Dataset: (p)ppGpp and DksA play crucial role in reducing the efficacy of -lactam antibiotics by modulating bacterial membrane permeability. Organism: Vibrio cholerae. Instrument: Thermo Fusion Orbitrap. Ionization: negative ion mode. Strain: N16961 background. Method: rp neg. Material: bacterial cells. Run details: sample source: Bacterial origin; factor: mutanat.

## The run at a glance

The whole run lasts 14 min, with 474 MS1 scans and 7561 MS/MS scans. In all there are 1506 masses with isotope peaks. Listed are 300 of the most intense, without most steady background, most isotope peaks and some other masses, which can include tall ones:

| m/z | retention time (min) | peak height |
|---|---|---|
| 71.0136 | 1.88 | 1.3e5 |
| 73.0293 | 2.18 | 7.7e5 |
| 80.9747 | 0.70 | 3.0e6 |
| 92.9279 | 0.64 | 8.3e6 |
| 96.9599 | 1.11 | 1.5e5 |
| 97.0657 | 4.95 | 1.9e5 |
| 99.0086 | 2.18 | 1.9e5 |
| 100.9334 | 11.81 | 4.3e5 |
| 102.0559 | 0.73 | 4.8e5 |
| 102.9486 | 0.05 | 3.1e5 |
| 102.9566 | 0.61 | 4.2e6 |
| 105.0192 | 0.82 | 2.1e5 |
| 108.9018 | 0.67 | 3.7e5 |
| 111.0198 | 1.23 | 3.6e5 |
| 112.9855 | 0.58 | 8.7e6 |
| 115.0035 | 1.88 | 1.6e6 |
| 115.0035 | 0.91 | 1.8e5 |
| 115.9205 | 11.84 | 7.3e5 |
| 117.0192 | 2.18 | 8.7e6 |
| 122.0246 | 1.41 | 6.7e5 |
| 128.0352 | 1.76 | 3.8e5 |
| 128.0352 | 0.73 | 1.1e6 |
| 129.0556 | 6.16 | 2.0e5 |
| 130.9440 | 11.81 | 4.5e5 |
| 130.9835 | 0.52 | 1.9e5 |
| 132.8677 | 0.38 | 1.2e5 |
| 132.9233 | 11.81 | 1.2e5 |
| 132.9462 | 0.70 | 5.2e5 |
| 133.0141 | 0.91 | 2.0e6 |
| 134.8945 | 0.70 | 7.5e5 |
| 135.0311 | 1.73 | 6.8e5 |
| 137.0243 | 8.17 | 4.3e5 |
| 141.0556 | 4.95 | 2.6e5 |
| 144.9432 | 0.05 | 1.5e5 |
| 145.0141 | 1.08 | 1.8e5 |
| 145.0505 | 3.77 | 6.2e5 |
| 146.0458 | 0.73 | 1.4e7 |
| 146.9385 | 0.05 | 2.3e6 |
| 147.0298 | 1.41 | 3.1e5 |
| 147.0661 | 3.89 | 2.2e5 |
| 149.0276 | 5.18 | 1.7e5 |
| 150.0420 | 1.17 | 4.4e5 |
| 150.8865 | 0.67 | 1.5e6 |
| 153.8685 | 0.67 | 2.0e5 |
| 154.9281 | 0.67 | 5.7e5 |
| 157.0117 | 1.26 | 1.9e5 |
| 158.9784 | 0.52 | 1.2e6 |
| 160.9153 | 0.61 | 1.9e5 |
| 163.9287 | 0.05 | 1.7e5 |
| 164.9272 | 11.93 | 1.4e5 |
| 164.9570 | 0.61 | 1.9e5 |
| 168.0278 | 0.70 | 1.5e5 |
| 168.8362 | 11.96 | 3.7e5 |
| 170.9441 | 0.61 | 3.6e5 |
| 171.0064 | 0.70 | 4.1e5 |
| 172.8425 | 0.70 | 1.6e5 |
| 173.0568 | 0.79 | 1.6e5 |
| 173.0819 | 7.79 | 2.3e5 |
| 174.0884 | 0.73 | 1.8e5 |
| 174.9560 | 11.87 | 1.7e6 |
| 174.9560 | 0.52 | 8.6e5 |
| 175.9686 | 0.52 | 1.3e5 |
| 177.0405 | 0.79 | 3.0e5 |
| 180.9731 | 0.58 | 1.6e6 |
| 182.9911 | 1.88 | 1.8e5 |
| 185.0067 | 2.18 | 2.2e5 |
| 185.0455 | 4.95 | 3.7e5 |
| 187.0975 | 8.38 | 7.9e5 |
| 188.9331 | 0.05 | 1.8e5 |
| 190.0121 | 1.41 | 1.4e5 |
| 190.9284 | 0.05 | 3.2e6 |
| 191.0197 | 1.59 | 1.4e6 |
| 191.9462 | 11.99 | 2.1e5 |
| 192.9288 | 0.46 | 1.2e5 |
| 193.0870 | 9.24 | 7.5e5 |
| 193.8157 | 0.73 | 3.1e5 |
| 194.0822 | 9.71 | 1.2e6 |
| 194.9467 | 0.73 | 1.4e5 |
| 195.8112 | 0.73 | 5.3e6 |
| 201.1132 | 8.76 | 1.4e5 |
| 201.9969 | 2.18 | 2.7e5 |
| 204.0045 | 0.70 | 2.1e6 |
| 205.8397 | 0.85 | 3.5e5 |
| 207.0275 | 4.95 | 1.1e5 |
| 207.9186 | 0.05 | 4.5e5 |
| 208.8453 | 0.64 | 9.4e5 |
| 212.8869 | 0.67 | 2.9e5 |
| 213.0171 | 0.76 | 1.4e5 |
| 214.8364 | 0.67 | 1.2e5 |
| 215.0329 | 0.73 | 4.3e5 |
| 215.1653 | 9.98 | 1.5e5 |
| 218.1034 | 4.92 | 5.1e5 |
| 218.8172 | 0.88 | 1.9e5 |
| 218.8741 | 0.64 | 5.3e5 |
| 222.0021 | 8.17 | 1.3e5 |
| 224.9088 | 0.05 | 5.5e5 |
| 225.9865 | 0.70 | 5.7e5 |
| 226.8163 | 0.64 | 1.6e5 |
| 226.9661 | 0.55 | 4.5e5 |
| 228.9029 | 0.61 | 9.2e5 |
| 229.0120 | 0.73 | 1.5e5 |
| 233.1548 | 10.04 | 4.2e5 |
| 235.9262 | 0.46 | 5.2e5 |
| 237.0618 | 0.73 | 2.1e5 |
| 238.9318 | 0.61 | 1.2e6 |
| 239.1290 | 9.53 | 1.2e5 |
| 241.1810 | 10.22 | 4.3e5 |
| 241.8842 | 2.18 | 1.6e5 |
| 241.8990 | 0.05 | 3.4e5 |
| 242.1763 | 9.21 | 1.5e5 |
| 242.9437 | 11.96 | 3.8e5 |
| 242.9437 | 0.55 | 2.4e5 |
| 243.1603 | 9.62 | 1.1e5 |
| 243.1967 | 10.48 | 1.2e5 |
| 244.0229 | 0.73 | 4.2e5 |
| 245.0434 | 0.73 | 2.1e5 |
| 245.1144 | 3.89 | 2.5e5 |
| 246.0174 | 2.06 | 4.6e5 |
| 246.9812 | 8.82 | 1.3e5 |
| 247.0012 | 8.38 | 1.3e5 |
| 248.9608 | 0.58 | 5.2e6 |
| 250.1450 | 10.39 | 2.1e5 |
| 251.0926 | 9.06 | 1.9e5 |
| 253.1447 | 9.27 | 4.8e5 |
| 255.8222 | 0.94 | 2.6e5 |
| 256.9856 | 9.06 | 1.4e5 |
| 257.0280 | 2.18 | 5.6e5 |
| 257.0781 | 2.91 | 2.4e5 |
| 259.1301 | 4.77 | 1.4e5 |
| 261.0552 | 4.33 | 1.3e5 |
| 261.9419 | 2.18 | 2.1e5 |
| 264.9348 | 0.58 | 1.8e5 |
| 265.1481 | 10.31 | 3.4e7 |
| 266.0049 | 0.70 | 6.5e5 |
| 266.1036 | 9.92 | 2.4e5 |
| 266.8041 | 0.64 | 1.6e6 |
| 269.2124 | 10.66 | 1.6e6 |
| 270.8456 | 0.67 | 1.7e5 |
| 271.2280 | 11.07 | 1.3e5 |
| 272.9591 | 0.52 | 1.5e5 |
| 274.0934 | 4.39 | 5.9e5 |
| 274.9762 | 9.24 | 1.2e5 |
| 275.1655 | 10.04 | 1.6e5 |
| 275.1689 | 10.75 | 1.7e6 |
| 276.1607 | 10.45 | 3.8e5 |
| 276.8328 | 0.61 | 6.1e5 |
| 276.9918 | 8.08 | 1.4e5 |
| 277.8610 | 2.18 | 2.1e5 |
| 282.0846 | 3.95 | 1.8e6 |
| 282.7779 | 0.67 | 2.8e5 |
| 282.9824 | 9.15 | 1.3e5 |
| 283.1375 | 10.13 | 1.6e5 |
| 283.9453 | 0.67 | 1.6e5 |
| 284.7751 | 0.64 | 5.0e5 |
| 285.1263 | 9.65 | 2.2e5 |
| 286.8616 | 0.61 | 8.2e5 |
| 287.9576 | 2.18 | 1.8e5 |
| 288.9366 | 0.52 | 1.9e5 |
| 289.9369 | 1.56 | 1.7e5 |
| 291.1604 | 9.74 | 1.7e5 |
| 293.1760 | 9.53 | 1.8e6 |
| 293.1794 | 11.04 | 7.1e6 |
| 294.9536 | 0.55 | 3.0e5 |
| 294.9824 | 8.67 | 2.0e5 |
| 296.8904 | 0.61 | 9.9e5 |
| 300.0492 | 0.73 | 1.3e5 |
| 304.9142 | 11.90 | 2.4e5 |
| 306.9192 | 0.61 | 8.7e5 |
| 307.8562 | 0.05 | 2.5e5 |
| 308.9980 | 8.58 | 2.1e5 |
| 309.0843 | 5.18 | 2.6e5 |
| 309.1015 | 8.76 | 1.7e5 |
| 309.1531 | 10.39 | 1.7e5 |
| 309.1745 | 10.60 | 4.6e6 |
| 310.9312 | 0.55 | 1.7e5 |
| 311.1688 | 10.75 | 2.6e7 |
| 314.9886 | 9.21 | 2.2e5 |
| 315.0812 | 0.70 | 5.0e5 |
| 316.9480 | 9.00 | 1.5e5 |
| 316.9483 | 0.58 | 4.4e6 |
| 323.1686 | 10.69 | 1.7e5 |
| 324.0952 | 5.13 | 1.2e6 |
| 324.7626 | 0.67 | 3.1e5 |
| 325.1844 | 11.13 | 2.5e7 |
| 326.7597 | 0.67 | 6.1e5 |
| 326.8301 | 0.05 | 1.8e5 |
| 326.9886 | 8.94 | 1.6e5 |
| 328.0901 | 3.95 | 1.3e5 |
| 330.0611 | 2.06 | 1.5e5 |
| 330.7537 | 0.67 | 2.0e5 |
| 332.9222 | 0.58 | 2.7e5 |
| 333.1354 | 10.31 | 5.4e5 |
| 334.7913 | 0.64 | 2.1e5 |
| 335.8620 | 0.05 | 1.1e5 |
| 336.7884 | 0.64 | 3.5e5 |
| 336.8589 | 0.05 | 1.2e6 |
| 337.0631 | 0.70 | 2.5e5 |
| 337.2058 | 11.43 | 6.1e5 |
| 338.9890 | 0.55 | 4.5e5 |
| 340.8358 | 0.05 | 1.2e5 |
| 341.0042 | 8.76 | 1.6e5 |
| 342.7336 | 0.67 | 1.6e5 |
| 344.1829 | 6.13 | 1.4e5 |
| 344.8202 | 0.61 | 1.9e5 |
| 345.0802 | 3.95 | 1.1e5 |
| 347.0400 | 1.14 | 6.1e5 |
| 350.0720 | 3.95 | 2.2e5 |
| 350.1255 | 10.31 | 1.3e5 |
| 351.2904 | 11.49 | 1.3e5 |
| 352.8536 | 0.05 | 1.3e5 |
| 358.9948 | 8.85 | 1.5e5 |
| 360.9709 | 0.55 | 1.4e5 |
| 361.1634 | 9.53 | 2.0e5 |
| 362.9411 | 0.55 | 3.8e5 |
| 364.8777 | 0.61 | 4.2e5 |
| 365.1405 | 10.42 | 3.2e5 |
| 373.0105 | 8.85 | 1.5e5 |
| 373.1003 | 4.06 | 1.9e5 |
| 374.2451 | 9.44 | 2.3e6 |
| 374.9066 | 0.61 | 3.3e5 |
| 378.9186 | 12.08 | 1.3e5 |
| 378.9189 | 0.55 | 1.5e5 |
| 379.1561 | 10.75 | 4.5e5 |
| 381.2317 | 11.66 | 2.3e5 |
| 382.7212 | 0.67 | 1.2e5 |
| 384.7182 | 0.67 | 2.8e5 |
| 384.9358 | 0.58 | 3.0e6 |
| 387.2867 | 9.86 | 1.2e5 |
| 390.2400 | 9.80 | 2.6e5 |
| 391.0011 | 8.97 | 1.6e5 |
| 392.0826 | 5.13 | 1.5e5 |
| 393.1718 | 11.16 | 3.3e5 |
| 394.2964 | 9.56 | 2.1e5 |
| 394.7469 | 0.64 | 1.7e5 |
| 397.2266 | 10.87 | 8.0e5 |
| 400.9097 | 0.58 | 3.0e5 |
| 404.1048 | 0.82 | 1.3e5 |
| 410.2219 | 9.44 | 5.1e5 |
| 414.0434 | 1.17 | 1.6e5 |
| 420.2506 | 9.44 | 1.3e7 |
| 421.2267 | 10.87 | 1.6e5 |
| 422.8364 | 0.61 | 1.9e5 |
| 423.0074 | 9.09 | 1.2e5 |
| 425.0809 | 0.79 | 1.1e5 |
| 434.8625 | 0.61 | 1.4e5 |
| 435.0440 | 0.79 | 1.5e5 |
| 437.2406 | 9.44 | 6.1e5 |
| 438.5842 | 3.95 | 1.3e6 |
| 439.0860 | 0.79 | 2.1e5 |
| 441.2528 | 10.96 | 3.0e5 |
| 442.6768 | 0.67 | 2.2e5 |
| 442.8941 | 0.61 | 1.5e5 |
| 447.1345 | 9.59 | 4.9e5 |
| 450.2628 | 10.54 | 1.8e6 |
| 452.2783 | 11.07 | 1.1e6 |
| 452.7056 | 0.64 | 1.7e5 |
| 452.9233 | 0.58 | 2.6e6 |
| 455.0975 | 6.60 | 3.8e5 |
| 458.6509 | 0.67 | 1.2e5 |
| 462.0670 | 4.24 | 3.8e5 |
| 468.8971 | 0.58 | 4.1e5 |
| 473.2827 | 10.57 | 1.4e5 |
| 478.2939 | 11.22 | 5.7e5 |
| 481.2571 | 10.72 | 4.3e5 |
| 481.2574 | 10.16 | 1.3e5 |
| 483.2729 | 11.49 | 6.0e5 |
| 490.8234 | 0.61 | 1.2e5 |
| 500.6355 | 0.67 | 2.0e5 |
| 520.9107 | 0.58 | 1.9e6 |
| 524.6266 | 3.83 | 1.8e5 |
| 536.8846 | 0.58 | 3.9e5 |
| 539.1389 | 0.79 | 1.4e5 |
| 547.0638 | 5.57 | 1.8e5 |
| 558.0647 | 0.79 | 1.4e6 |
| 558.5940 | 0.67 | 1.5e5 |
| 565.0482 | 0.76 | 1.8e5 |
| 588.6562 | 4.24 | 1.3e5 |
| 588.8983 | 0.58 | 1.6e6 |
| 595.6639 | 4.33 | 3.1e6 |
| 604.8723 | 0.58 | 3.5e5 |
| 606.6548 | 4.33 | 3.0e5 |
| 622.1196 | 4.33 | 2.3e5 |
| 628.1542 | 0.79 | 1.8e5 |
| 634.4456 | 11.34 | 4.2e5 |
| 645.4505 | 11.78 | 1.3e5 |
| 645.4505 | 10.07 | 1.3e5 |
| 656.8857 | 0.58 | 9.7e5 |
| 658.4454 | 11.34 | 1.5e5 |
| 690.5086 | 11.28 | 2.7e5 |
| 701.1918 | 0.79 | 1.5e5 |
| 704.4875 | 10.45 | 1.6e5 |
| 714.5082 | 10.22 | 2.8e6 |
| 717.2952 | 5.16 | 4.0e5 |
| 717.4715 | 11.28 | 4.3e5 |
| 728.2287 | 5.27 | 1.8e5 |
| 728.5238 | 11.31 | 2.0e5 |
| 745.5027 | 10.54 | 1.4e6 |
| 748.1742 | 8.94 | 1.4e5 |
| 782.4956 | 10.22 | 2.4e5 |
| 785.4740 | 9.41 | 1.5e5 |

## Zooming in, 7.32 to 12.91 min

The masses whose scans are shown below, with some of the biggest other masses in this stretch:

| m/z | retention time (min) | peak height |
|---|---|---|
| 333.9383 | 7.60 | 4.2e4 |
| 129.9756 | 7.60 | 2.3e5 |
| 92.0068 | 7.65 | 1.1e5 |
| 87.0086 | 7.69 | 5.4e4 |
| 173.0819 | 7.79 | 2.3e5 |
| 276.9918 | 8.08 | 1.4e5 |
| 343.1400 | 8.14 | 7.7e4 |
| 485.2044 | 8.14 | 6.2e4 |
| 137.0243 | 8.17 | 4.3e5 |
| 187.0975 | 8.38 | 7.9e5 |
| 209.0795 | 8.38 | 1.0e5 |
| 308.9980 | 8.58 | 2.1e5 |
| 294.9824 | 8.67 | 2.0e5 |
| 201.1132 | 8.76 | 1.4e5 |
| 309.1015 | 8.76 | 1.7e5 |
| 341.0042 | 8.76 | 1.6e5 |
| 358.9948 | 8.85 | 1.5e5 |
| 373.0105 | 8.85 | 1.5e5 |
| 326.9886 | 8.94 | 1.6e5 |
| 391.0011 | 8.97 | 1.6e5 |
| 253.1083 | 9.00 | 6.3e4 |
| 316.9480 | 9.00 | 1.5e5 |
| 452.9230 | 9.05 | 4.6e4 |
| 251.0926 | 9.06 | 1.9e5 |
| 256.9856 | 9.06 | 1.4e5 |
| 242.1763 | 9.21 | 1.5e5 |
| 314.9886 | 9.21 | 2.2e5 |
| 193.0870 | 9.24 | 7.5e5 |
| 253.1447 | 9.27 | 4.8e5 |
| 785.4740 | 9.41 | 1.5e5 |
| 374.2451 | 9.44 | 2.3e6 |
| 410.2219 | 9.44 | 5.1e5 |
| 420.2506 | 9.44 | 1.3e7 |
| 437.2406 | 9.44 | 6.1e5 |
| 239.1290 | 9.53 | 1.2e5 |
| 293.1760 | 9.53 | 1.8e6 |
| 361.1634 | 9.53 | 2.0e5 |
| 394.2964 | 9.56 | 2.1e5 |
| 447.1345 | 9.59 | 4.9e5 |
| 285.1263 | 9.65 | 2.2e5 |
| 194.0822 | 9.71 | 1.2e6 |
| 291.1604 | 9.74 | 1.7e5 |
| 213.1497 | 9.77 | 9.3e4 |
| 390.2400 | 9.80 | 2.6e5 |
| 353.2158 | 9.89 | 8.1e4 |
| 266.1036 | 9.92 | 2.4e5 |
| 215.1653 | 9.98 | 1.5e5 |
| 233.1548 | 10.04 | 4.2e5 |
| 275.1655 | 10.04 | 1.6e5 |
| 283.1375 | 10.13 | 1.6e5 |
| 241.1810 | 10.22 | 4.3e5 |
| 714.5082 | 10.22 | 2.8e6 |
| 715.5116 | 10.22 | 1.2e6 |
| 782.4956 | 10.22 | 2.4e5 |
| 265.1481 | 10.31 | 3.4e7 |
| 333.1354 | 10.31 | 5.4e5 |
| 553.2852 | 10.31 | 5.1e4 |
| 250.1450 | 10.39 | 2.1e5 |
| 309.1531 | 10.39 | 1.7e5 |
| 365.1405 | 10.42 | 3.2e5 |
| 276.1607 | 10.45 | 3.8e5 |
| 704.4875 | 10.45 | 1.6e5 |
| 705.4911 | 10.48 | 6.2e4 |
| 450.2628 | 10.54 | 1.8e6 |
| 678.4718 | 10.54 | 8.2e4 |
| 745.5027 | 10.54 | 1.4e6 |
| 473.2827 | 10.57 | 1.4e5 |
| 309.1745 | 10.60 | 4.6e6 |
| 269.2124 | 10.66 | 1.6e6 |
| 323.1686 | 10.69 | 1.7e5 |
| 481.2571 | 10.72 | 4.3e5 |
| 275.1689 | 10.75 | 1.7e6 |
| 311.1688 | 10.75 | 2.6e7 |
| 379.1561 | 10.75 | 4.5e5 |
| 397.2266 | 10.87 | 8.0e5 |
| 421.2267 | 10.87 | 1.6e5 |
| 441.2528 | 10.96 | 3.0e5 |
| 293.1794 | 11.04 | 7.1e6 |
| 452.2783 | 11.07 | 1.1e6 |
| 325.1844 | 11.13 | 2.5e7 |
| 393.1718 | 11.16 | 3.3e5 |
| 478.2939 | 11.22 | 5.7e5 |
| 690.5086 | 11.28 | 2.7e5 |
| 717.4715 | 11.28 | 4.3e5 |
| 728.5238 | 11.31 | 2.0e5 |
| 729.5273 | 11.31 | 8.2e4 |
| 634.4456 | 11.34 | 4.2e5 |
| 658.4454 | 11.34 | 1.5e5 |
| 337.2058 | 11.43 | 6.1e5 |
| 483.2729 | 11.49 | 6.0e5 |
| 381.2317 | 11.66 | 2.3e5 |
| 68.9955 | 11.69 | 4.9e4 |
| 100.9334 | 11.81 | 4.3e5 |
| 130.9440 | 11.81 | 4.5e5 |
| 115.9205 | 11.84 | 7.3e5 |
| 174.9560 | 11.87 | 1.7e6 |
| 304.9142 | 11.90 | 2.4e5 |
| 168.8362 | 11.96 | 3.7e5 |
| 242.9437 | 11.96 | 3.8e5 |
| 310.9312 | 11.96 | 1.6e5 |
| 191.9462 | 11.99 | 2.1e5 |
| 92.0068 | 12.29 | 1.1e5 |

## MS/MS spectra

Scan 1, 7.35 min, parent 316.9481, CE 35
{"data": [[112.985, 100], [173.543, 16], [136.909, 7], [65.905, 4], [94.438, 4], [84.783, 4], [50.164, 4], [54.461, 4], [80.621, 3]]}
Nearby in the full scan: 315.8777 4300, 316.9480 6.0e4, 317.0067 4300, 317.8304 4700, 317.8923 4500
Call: Likely inorganic or metal-containing ion. A better scan would help confirm this. Confidence 0.78.

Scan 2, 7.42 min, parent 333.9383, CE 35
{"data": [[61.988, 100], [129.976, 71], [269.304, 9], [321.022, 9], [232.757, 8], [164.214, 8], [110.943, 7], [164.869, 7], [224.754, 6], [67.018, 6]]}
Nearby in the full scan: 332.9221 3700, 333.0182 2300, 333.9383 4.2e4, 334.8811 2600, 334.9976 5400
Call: Reads as salt cluster ion (C4H4NO11Na4-). A better scan would help confirm this. Confidence 0.93.

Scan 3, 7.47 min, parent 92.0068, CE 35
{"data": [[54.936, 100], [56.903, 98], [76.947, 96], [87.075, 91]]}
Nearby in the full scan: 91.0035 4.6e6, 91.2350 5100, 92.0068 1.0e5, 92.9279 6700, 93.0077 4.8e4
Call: Likely inorganic or metal-containing ion. Confidence 0.65.

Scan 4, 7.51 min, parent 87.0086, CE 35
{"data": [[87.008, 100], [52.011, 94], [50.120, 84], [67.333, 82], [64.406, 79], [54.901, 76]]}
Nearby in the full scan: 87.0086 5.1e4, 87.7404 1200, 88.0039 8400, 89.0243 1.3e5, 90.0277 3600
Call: Ion formula C3H3O3-; adduct and structure open. May be an in-source fragment. Much of the strong signal is not assigned to this ion.

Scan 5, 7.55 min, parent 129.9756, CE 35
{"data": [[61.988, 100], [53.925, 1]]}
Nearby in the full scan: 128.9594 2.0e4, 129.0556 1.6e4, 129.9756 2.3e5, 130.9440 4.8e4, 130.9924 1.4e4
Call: Likely inorganic or metal-containing ion. A better scan would help confirm this. Confidence 0.78.

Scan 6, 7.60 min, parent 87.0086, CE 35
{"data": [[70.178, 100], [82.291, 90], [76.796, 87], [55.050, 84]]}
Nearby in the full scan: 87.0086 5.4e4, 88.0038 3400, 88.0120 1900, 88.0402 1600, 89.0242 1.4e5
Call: Ion formula C3H3O3-; adduct and structure open. May be an in-source fragment. Much of the strong signal is not assigned to this ion.

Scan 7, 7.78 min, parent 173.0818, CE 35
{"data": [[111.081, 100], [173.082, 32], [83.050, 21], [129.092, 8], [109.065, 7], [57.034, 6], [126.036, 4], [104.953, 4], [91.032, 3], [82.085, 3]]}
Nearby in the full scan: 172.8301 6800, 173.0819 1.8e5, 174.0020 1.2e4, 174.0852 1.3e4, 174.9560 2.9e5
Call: [M-H]- of Suberic acid (C8H14O4); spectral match. O=C(O)CCCCCCC(=O)O Ambiguous: Diethyl succinate (CCOC(=O)CCC(=O)OCC) fits too. Compound class: Lipids and lipid-like molecules / Fatty Acyls.
Fragment ions:
57.034 = C3H5O- (C5H8O3 lost)
83.050 = C5H7O- (C3H6O3 lost)
109.065 = C7H9O- (CH2O2 + H2O lost)
111.081 = C7H11O- (CH2O3 lost)
129.092 = C7H13O2- (CO2 lost)
173.082 = C8H13O4- precursor

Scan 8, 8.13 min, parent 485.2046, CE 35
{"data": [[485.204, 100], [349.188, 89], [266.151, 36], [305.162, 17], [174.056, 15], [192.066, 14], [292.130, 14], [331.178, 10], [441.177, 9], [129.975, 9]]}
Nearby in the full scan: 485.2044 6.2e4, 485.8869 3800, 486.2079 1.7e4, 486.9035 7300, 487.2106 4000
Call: Ion C24H29N4O7-, likely [M-H]- of C24H30N4O7; structure open. Confidence 0.95. Likely class: Benzene and substituted derivatives.
Ranked candidates for C24H30N4O7 [M-H]-:
CC1OC(c2cccc(O)c2O)=NC1C(=O)NCCCNCCCNC(=O)c1cccc(O)c1O (in silico) 0.22
CC1OC(c2ccc(O)c(O)c2)=NC1C(=O)NCCCNCCCNC(=O)c1cccc(O)c1O 0.05
something else 0.73
Fragment ions:
174.056 = C10H8NO2-
192.066 = C10H10NO3-
266.151 = C13H20N3O3-
292.130 = C14H18N3O4- (C10H11NO3 lost)
305.162 = C15H21N4O3- (C9H8O4 lost)
331.178 = C17H23N4O3- (C7H6O4 lost)
349.188 = C17H25N4O4- (C7H4O3 lost)
441.177 = C22H25N4O6- (C2H4O lost)
485.204 = C24H29N4O7- precursor

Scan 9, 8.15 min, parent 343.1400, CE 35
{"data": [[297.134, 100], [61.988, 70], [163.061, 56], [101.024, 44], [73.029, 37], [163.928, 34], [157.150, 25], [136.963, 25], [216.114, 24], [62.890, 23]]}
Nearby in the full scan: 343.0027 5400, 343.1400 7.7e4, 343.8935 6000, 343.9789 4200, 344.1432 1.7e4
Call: Ion formula C16H23O8-; adduct and structure open. Confidence 0.95.
Fragment ions:
73.029 = C3H5O2-
101.024 = C4H5O3-
163.061 = C6H11O5- (C10H12O3 lost)
216.114 = C14H16O2-•
297.134 = C15H21O6- (CH2O2 lost)

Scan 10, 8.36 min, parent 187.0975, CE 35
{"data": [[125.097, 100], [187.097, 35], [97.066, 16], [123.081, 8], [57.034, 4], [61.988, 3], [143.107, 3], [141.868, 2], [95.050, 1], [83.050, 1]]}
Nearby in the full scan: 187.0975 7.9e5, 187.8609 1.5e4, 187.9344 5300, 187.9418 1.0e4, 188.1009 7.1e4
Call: Azelaic acid, C9H16O4, [M-H]-, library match (level 2). SMILES C(CCCCC(=O)O)CCC(=O)O Shorthand FA 9:1;O2. (Lipids and lipid-like molecules > Fatty Acyls).
Fragment ions:
57.034 = C3H5O- (C6H10O3 lost)
83.050 = C5H7O- (C4H8O3 lost)
95.050 = C6H7O- (C3H8O3 lost)
97.066 = C6H9O- (C3H6O3 lost)
123.081 = C8H11O- (CH2O2 + H2O lost)
125.097 = C8H13O- (CH2O3 lost)
143.107 = C8H15O2- (CO2 lost)
187.097 = C9H15O4- precursor

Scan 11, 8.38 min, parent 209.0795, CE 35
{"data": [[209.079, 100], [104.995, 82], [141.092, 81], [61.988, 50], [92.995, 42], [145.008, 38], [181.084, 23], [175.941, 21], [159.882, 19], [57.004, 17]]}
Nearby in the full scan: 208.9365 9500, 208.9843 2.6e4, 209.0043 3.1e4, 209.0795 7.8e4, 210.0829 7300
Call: Comes out with scan 10, and the two masses fit one molecule, C9H16O4, as [M-H]- there and [M+Na-2H]- here. So this ion is probably C9H14NaO4-.
Fragment ions:
92.995 = C3H2NaO2- (C6H12O2 lost)
104.995 = C4H2NaO2- (C5H12O2 lost)
141.092 = C8H13O2- (CHNaO2 lost)
181.084 = C8H14NaO3- (CO lost)
209.079 = C9H14NaO4- precursor

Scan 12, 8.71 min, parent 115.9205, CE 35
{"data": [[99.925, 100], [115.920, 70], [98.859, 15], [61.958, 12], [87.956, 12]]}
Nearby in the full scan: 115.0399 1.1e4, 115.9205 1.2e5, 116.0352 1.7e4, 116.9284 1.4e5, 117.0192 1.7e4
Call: Likely inorganic or metal-containing ion. Confidence 0.65.

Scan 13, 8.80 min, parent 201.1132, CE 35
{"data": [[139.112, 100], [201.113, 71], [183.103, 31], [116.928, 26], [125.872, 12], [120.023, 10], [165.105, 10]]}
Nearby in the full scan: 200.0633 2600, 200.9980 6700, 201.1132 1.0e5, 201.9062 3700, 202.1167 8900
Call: Ion C10H17O4-, likely [M-H]- of C10H18O4; structure open. Confidence 0.98. Likely class: Fatty Acyls.
Fragment ions:
139.112 = C9H15O- (CH2O3 lost)
183.103 = C10H15O3- (H2O lost)
201.113 = C10H17O4- precursor

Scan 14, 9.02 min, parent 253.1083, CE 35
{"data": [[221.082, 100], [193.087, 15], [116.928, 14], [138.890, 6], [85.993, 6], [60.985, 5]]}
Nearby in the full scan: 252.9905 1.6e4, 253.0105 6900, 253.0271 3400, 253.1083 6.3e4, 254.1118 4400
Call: Ion formula C13H17O5-; adduct and structure open. Confidence 0.99.
Fragment ions:
193.087 = C11H13O3- (C2H4O2 lost)
221.082 = C12H13O4- (CH4O lost)

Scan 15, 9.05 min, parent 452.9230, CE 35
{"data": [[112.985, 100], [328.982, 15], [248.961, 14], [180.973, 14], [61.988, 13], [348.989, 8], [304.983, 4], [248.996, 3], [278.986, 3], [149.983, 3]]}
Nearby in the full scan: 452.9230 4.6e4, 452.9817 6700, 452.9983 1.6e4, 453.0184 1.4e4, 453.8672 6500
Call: Likely inorganic or metal-containing ion. Confidence 0.80.

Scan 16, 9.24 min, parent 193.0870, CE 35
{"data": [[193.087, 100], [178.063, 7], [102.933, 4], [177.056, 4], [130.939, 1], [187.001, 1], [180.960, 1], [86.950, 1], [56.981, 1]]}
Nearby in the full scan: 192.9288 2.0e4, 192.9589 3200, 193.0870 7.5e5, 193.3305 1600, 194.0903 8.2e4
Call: Ion C11H13O3-, likely [M-H]- of C11H14O3; structure open. Confidence 0.97.
Fragment ions:
177.056 = C10H9O3- (CH4 lost)
178.063 = C10H10O3-•
193.087 = C11H13O3- precursor

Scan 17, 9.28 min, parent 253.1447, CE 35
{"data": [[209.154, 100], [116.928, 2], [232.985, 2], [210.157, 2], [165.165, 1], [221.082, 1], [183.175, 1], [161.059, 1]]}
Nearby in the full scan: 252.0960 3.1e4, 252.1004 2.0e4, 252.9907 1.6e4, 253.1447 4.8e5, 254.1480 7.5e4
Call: Ion C14H21O4-, likely [M-H]- of C14H22O4; structure open. Confidence 0.92.
Ranked candidates for C14H22O4 [M-H]-:
C=C1C(=O)OC(CCCCCCCC)C1C(=O)O 0.15
something else 0.85
Fragment ions:
209.154 = C13H21O2- (CO2 lost)

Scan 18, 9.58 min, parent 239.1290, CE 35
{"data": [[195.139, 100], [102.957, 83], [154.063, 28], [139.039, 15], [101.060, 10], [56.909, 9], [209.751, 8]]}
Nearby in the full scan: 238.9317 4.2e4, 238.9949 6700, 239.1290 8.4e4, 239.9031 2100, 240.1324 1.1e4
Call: Ion formula C13H19O4-; adduct and structure open. Confidence 0.96.
Ranked candidates for C13H20O4 [M-H]-:
CC(C)CC(=O)C1=C(O)C(CC(C)C)OC1=O 0.10
something else 0.90
Fragment ions:
101.060 = C5H9O2- (C8H10O2 lost)
139.039 = C7H7O3- (C6H12O lost)
154.063 = C8H10O3-•
195.139 = C12H19O2- (CO2 lost)

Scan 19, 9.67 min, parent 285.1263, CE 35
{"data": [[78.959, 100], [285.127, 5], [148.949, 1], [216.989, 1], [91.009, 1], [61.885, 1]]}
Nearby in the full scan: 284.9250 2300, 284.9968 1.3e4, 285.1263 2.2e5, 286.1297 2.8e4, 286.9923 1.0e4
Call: Ion C14H22O4P-, likely [M-H]- of C14H23O4P; structure open. Confidence 0.89. Likely class: Organic phosphoric acids and derivatives.
Ranked candidates for C14H23O4P [M-H]-:
(4-octylphenyl) dihydrogen phosphate, CCCCCCCCc1ccc(OP(=O)(O)O)cc1 0.07
(2,4-ditert-butylphenyl) dihydrogen phosphate, CC(C)(C)c1ccc(OP(=O)(O)O)c(C(C)(C)C)c1 0.05
something else 0.88
Fragment ions:
78.959 = O3P-
285.127 = C14H22O4P- precursor

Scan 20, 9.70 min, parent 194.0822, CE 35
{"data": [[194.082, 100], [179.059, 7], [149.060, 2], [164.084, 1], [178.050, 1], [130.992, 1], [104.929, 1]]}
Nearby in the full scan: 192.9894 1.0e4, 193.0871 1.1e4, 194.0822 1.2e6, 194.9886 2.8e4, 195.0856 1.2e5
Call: Ion C10H12NO3-, likely [M-H]- of C10H13NO3; structure open. Confidence 1.00.
Ranked candidates for C10H13NO3 [M-H]-:
2-tert-butyl-4-nitrophenol, CC(C)(C)c1cc([N+](=O)[O-])ccc1O 0.15
something else 0.85
Fragment ions:
149.060 = C9H9O2- (CH3NO lost)
178.050 = C9H8NO3- (CH4 lost)
179.059 = C9H9NO3-•
194.082 = C10H12NO3- precursor

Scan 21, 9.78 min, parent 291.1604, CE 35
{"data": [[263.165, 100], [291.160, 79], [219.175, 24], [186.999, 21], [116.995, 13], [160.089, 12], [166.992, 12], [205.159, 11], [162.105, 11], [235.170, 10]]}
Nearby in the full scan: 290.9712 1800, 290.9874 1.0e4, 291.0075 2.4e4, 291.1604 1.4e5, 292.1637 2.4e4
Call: Ion C17H23O4-, likely [M-H]- of C17H24O4; structure open. Confidence 0.97.
Ranked candidates for C17H24O4 [M-H]-:
3-(3,5-ditert-butyl-4-hydroxyphenyl)-2-oxopropanoic acid, CC(C)(C)c1cc(CC(=O)C(=O)O)cc(C(C)(C)C)c1O 0.15
something else 0.85
Fragment ions:
160.089 = C11H12O-•
162.105 = C11H14O-•
205.159 = C14H21O- (C3H2O3 lost)
219.175 = C15H23O- (C2O3 lost)
235.170 = C15H23O2- (C2O2 lost)
263.165 = C16H23O3- (CO lost)
291.160 = C17H23O4- precursor

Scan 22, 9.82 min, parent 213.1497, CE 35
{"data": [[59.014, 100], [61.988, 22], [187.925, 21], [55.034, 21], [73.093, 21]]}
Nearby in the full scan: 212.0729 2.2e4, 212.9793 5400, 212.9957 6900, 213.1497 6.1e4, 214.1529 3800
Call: Ion formula C12H21O3-; adduct and structure open. Confidence 0.97.
Fragment ions:
59.014 = C2H3O2- (C10H18O lost)

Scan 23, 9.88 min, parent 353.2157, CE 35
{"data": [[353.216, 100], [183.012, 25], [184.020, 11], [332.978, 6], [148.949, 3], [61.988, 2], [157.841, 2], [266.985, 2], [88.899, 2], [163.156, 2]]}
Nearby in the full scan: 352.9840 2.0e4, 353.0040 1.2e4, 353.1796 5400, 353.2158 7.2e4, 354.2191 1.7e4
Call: Ion C20H33O3S-, likely [M-H]- of C20H34O3S; structure open. Confidence 0.94. Likely class: Benzene and substituted derivatives.
Ranked candidates for C20H34O3S [M-H]-:
4-tetradecan-2-ylbenzenesulfonic acid, CCCCCCCCCCCCC(C)c1ccc(S(=O)(=O)O)cc1 0.18
4-tetradecan-3-ylbenzenesulfonic acid, CCCCCCCCCCCC(CC)c1ccc(S(=O)(=O)O)cc1 0.08
4-tetradecan-6-ylbenzenesulfonic acid, CCCCCCCCC(CCCCC)c1ccc(S(=O)(=O)O)cc1 0.08
4-tetradecan-4-ylbenzenesulfonic acid, CCCCCCCCCCC(CCC)c1ccc(S(=O)(=O)O)cc1 0.04
4-tetradecylbenzenesulfonic acid, CCCCCCCCCCCCCCc1ccc(S(=O)(=O)O)cc1 0.04
something else 0.58
Fragment ions:
183.012 = C8H7O3S- (C12H26 lost)
184.020 = C8H8O3S-•
353.216 = C20H33O3S- precursor

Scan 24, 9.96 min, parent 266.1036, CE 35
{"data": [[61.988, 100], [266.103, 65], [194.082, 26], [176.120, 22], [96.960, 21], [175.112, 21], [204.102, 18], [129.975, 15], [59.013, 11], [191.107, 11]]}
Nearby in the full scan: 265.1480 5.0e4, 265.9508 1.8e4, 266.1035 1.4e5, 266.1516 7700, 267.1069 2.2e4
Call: Ion formula probably C13H16NO5-. Confidence 0.81.
Fragment ions:
59.013 = C2H3O2-
175.112 = C12H15O- (CHNO4 lost)
176.120 = C12H16O-•
191.107 = C12H15O2- (CHNO3 lost)
194.082 = C10H12NO3- (C3H4O2 lost)
204.102 = C12H14NO2- (CH2O3 lost)
266.103 = C13H16NO5- precursor

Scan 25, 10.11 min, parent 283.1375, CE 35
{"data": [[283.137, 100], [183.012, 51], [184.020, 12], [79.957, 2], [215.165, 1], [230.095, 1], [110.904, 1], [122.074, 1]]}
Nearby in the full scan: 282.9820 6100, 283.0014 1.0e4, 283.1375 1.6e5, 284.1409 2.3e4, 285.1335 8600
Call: Ion C15H23O3S-, likely [M-H]- of C15H24O3S; structure open. Confidence 0.99. Likely class: Benzene and substituted derivatives.
Ranked candidates for C15H24O3S [M-H]-:
4-nonan-2-ylbenzenesulfonic acid, CCCCCCCC(C)c1ccc(S(=O)(=O)O)cc1 0.10
4-(4,6-dimethylheptan-2-yl)benzenesulfonic acid, CC(C)CC(C)CC(C)c1ccc(S(=O)(=O)O)cc1 0.04
something else 0.86
Fragment ions:
183.012 = C8H7O3S- (C7H16 lost)
184.020 = C8H8O3S-•
283.137 = C15H23O3S- precursor

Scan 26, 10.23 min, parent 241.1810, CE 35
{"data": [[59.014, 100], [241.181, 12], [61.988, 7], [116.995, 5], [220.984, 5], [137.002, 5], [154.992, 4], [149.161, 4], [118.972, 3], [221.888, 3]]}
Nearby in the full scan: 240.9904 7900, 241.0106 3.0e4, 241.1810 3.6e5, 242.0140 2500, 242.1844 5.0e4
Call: Ion C14H25O3-, likely [M-H]- of C14H26O3; structure open. Confidence 0.96.
Fragment ions:
59.014 = C2H3O2- (C12H22O lost)
241.181 = C14H25O3- precursor

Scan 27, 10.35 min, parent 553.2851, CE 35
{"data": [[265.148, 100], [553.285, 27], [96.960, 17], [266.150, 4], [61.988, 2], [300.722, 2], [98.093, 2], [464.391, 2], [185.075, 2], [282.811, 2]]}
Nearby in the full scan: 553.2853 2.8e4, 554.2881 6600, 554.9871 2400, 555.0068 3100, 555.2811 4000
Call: Ion formula C24H50NaO8S2-; adduct and structure open. Another ion of the same compound would help confirm this. Confidence 0.97.
Fragment ions:
96.960 = HO4S-
265.148 = C12H25O4S-
553.285 = C24H50NaO8S2- precursor

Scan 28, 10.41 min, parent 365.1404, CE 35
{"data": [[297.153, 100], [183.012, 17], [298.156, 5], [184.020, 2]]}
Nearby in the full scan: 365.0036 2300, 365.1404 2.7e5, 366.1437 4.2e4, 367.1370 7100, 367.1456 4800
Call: Ion C17H26NaO5S-, likely [M-H+HCOONa]- of C16H26O3S; structure open. Confidence 0.93. Likely class: Benzene and substituted derivatives. Another ion of the same compound would help confirm this.
Fragment ions:
183.012 = C8H7O3S- (C9H19NaO2 lost)
297.153 = C16H25O3S- (CHNaO2 lost)

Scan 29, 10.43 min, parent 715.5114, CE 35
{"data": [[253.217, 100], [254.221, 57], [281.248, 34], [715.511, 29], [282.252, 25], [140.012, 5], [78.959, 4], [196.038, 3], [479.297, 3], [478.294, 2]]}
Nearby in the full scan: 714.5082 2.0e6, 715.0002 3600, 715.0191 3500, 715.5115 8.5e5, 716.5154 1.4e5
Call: Lipid PE 34:2 (C39H74NO8P, [M-H]-); chains and positions are not fixed. What was isolated is the M+1 isotope of that ion. Confidence 0.91.

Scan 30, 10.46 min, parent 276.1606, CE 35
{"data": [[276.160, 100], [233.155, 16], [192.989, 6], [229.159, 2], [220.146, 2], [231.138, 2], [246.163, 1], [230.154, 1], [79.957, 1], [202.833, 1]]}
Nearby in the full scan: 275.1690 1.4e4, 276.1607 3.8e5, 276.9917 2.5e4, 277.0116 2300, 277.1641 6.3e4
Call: Ion formula C16H22NO3-; adduct and structure open. Confidence 1.00. Likely class: Benzene and substituted derivatives.
Fragment ions:
220.146 = C14H20O2-•
231.138 = C15H19O2- (CH3NO lost)
233.155 = C15H21O2- (HNCO lost)
276.160 = C16H22NO3- precursor

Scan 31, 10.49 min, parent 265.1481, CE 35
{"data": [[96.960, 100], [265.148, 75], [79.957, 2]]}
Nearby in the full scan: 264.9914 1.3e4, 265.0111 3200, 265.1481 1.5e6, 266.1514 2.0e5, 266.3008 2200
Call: Dodecyl sulfate, CCCCCCCCCCCCOS(=O)(=O)O or a close isomer (C12H26O4S, [M-H]-). Confidence 0.91. Likely class: Organic sulfuric acids and derivatives.
Fragment ions:
96.960 = HO4S- (C12H24 lost)
265.148 = C12H25O4S- precursor

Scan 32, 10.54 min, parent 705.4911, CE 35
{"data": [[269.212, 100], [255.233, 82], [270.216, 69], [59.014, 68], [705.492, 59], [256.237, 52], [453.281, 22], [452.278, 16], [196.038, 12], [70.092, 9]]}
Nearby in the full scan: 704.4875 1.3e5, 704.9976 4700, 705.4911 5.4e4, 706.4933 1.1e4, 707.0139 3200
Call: Tentatively the lipid PE 32:1;O (C37H72NO9P, [M-H]-). What was isolated is the M+1 isotope of that ion. Confidence 0.58.

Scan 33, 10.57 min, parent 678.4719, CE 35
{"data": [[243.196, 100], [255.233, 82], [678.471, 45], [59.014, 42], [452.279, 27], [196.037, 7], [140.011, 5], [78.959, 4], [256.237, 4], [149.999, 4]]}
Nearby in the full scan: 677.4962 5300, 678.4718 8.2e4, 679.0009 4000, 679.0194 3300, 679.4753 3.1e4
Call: Ion formula C35H69NO9P-; adduct and structure open. Confidence 0.98. Likely class: Glycerophospholipids.
Fragment ions:
59.014 = C2H3O2-
140.011 = C2H7NO4P-
196.037 = C5H11NO5P-
243.196 = C14H27O3-
255.233 = C16H31O2-
452.279 = C21H43NO7P-
678.471 = C35H69NO9P- precursor

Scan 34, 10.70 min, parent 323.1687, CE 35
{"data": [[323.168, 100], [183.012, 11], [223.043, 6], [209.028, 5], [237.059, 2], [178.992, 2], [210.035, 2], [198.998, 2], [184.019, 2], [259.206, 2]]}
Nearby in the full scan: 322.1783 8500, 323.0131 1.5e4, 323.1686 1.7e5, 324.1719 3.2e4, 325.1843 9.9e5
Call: Ion formula C18H27O3S-; adduct and structure open. Confidence 0.99. Likely class: Tetralins.
Fragment ions:
183.012 = C8H7O3S- (C10H20 lost)
184.019 = C8H8O3S-•
209.028 = C10H9O3S- (C8H18 lost)
210.035 = C10H10O3S-•
223.043 = C11H11O3S- (C7H16 lost)
237.059 = C12H13O3S- (C6H14 lost)
259.206 = C18H27O- (O2S lost)
323.168 = C18H27O3S- precursor

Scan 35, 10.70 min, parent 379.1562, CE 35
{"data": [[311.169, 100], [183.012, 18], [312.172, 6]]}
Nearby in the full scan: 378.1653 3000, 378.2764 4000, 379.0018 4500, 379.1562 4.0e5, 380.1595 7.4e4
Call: Ion C18H28NaO5S-, likely [M-H+HCOONa]- of C17H28O3S; structure open. Confidence 0.93. Likely class: Benzene and substituted derivatives. Another ion of the same compound would help confirm this.
Fragment ions:
183.012 = C8H7O3S- (C10H21NaO2 lost)
311.169 = C17H27O3S- (CHNaO2 lost)

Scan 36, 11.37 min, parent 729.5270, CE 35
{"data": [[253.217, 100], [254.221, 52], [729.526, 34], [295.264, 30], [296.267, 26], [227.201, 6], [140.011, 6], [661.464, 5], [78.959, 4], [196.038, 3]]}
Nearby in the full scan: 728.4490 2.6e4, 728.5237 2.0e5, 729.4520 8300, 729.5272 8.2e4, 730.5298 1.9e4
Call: Ion formula probably C40H75NO8P-.

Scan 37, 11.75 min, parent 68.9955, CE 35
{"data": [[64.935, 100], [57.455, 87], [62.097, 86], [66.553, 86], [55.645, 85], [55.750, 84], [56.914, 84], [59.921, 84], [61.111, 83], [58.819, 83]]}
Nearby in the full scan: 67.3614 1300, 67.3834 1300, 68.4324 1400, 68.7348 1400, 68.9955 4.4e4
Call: Likely inorganic or metal-containing ion. Confidence 0.65.

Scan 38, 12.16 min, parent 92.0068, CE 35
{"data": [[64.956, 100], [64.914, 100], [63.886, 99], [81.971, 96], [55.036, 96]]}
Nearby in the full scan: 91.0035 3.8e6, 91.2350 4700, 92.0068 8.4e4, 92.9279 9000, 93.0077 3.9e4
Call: Likely inorganic or metal-containing ion. Confidence 0.65.

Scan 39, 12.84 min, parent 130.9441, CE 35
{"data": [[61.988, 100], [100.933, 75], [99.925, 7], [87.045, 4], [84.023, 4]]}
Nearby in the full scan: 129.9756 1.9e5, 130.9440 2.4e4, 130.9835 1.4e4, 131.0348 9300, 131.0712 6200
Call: Likely inorganic or metal-containing ion. Confidence 0.80. The spectrum may be mixed.

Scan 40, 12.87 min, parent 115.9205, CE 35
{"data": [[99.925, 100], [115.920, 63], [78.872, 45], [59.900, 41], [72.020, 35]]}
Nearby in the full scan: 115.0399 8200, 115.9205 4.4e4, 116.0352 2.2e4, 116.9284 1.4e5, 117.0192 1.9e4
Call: Likely inorganic or metal-containing ion. Confidence 0.65.

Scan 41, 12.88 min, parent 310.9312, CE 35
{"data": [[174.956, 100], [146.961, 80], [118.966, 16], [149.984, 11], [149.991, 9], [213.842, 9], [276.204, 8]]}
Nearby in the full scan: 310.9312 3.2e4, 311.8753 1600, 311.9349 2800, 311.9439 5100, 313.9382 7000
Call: Likely inorganic or metal-containing ion. Confidence 0.80.

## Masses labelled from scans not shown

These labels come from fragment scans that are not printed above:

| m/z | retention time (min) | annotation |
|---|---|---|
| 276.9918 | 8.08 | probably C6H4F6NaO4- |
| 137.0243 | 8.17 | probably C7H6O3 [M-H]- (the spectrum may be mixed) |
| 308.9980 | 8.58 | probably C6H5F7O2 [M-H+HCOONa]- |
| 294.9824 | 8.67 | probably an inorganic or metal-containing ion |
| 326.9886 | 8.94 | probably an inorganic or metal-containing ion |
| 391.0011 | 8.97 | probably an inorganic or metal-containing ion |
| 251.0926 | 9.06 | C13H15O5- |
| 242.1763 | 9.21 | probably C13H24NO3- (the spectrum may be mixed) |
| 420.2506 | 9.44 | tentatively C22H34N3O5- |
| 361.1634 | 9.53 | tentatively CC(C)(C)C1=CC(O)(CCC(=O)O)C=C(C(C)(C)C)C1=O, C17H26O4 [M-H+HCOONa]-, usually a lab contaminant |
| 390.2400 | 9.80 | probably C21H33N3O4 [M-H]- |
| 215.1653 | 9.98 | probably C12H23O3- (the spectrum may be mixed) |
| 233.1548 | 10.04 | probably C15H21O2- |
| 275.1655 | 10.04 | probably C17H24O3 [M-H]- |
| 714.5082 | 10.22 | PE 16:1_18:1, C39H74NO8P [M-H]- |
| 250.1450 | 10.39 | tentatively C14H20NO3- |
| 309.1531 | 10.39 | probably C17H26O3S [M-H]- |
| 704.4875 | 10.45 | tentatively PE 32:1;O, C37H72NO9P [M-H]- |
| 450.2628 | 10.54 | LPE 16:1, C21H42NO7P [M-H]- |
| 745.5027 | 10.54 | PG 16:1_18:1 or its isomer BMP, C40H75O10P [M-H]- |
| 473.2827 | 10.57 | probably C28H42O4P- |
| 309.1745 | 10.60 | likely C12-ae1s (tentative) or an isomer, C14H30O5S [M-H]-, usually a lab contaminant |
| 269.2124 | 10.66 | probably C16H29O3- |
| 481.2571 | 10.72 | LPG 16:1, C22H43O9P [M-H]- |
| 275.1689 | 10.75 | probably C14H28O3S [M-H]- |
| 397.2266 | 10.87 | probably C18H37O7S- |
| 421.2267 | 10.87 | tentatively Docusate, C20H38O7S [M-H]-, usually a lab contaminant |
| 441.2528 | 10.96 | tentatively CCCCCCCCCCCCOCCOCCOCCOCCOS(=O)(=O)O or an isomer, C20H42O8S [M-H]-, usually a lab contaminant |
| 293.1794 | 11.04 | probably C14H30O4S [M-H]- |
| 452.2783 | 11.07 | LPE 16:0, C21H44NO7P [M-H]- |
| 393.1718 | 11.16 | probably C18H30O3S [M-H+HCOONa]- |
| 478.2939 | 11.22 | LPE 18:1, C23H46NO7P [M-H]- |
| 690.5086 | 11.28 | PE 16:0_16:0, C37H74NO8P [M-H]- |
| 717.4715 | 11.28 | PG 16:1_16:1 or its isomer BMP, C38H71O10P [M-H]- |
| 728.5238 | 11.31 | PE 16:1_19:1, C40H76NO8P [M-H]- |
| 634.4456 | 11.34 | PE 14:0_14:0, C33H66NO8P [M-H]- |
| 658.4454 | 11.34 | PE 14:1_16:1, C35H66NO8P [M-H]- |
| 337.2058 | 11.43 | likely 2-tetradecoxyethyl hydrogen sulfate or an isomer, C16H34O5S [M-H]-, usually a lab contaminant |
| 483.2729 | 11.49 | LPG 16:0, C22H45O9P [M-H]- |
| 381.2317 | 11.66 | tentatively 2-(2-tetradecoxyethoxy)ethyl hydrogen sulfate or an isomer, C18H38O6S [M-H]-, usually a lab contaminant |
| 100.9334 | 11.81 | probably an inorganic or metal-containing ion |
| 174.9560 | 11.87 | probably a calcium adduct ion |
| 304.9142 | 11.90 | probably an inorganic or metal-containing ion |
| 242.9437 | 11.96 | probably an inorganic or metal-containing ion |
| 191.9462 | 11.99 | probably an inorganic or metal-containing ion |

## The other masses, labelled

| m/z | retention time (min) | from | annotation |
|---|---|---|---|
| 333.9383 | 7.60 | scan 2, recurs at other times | probably a salt cluster ion (perhaps background, or a peak's tail) |
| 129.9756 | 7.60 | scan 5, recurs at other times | probably an inorganic or metal-containing ion (perhaps background, or a peak's tail) |
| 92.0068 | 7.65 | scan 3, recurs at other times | probably an inorganic or metal-containing ion (perhaps background, or a peak's tail) |
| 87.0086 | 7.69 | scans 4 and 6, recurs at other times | probably C3H3O3- (the spectrum may be mixed) (perhaps background, or a peak's tail) |
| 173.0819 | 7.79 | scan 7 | putatively Suberic acid or an isomer, C8H14O4 [M-H]- |
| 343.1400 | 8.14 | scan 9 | C16H23O8- |
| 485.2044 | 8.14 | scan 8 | probably C24H30N4O7 [M-H]- |
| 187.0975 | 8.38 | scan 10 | putatively Azelaic acid, C9H16O4 [M-H]- |
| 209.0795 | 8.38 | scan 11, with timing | probably [M+Na-2H]- of the molecule that gives 187.0975 (putatively Azelaic acid) |
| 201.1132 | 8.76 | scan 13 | probably C10H18O4 [M-H]- |
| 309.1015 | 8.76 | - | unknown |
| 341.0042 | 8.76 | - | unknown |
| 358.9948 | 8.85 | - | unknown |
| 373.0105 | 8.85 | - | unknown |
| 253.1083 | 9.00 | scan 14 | C13H17O5- |
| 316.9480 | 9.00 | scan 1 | probably an inorganic or metal-containing ion |
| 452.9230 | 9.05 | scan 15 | probably an inorganic or metal-containing ion |
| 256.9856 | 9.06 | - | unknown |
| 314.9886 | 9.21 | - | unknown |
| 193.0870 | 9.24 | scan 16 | probably C11H14O3 [M-H]- |
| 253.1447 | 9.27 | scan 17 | probably C14H22O4 [M-H]- |
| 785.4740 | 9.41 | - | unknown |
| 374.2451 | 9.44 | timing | probably [M-H]- of the molecule that gives 420.2506 (tentatively C21H33N3O3) |
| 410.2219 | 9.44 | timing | probably [M+Cl]- of the molecule that gives 420.2506 (tentatively C21H33N3O3) |
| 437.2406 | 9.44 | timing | probably [M+NO3]- of the molecule that gives 420.2506 (tentatively C21H33N3O3) |
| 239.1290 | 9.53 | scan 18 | C13H19O4- |
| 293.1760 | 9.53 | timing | probably [M-H]- of the molecule that gives 361.1634 (tentatively CC(C)(C)C1=CC(O)(CCC(=O)O)C=C(C(C)(C)C)C1=O), usually a lab contaminant |
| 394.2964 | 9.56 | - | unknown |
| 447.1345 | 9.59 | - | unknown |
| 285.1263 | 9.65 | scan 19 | probably C14H23O4P [M-H]- |
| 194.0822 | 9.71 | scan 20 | probably C10H13NO3 [M-H]- |
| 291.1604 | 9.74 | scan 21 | probably C17H24O4 [M-H]- |
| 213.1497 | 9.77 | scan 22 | C12H21O3- |
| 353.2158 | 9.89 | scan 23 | probably C20H34O3S [M-H]- |
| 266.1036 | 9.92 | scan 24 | tentatively C13H16NO5- |
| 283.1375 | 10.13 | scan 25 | probably C15H24O3S [M-H]- |
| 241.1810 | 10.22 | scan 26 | probably C14H26O3 [M-H]- |
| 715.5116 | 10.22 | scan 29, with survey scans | probably an isotope peak of 714.5082 |
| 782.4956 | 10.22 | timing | probably [M-H+HCOONa]- of the molecule that gives 714.5082 (PE 16:1_18:1) |
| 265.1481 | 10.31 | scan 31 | Dodecyl sulfate or an isomer, C12H26O4S [M-H]-, usually a lab contaminant |
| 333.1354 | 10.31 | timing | probably [M-H+HCOONa]- of the molecule that gives 265.1481 (Dodecyl sulfate or an isomer), usually a lab contaminant |
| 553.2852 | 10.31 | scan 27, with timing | probably [2M+Na-2H]- of the molecule that gives 265.1481 (Dodecyl sulfate or an isomer), usually a lab contaminant |
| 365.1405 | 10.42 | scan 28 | probably C16H26O3S [M-H+HCOONa]- |
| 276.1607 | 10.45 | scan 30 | C16H22NO3- |
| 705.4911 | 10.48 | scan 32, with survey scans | probably an isotope peak of 704.4875 |
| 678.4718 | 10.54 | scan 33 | C35H69NO9P- |
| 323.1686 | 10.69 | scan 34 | C18H27O3S- |
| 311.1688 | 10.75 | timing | probably [M-H]- of the molecule that gives 379.1561 (C17H28O3S) |
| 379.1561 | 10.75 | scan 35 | probably C17H28O3S [M-H+HCOONa]- |
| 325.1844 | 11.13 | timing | probably [M-H]- of the molecule that gives 393.1718 (C18H30O3S) |
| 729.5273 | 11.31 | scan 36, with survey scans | probably an isotope peak of 728.5238 |
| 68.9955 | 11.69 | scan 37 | probably an inorganic or metal-containing ion |
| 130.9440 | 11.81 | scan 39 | probably an inorganic or metal-containing ion |
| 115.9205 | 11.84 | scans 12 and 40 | probably an inorganic or metal-containing ion |
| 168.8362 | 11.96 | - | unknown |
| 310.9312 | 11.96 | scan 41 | probably an inorganic or metal-containing ion |
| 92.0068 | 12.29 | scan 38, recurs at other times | probably an inorganic or metal-containing ion (perhaps background, or a peak's tail) |

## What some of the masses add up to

- At 8.38 min, 2 masses probably come from one molecule, putatively Azelaic acid (C9H16O4): 187.0975 [M-H]- and 209.0795 [M+Na-2H]-.
- At 9.44 min, 4 masses probably come from one molecule, C21H33N3O3: 420.2506 [M+HCOO]-, 374.2451 [M-H]-, 410.2219 [M+Cl]- and 437.2406 [M+NO3]-.
- At 9.53 min, 2 masses probably come from one molecule, tentatively CC(C)(C)C1=CC(O)(CCC(=O)O)C=C(C(C)(C)C)C1=O (C17H26O4), usually a lab contaminant: 361.1634 [M-H+HCOONa]- and 293.1760 [M-H]-.
- At 10.22 min, 2 masses probably come from one molecule, PE 16:1_18:1 (C39H74NO8P): 714.5082 [M-H]- and 782.4956 [M-H+HCOONa]-.
- At 10.31 min, 3 masses probably come from one molecule, Dodecyl sulfate or an isomer (C12H26O4S), usually a lab contaminant: 265.1481 [M-H]-, 333.1354 [M-H+HCOONa]- and 553.2852 [2M+Na-2H]-.
- At 10.75 min, 2 masses probably come from one molecule, C17H28O3S: 379.1561 [M-H+HCOONa]- and 311.1688 [M-H]-.
- At 11.16 min, 2 masses probably come from one molecule, C18H30O3S: 393.1718 [M-H+HCOONa]- and 325.1844 [M-H]-.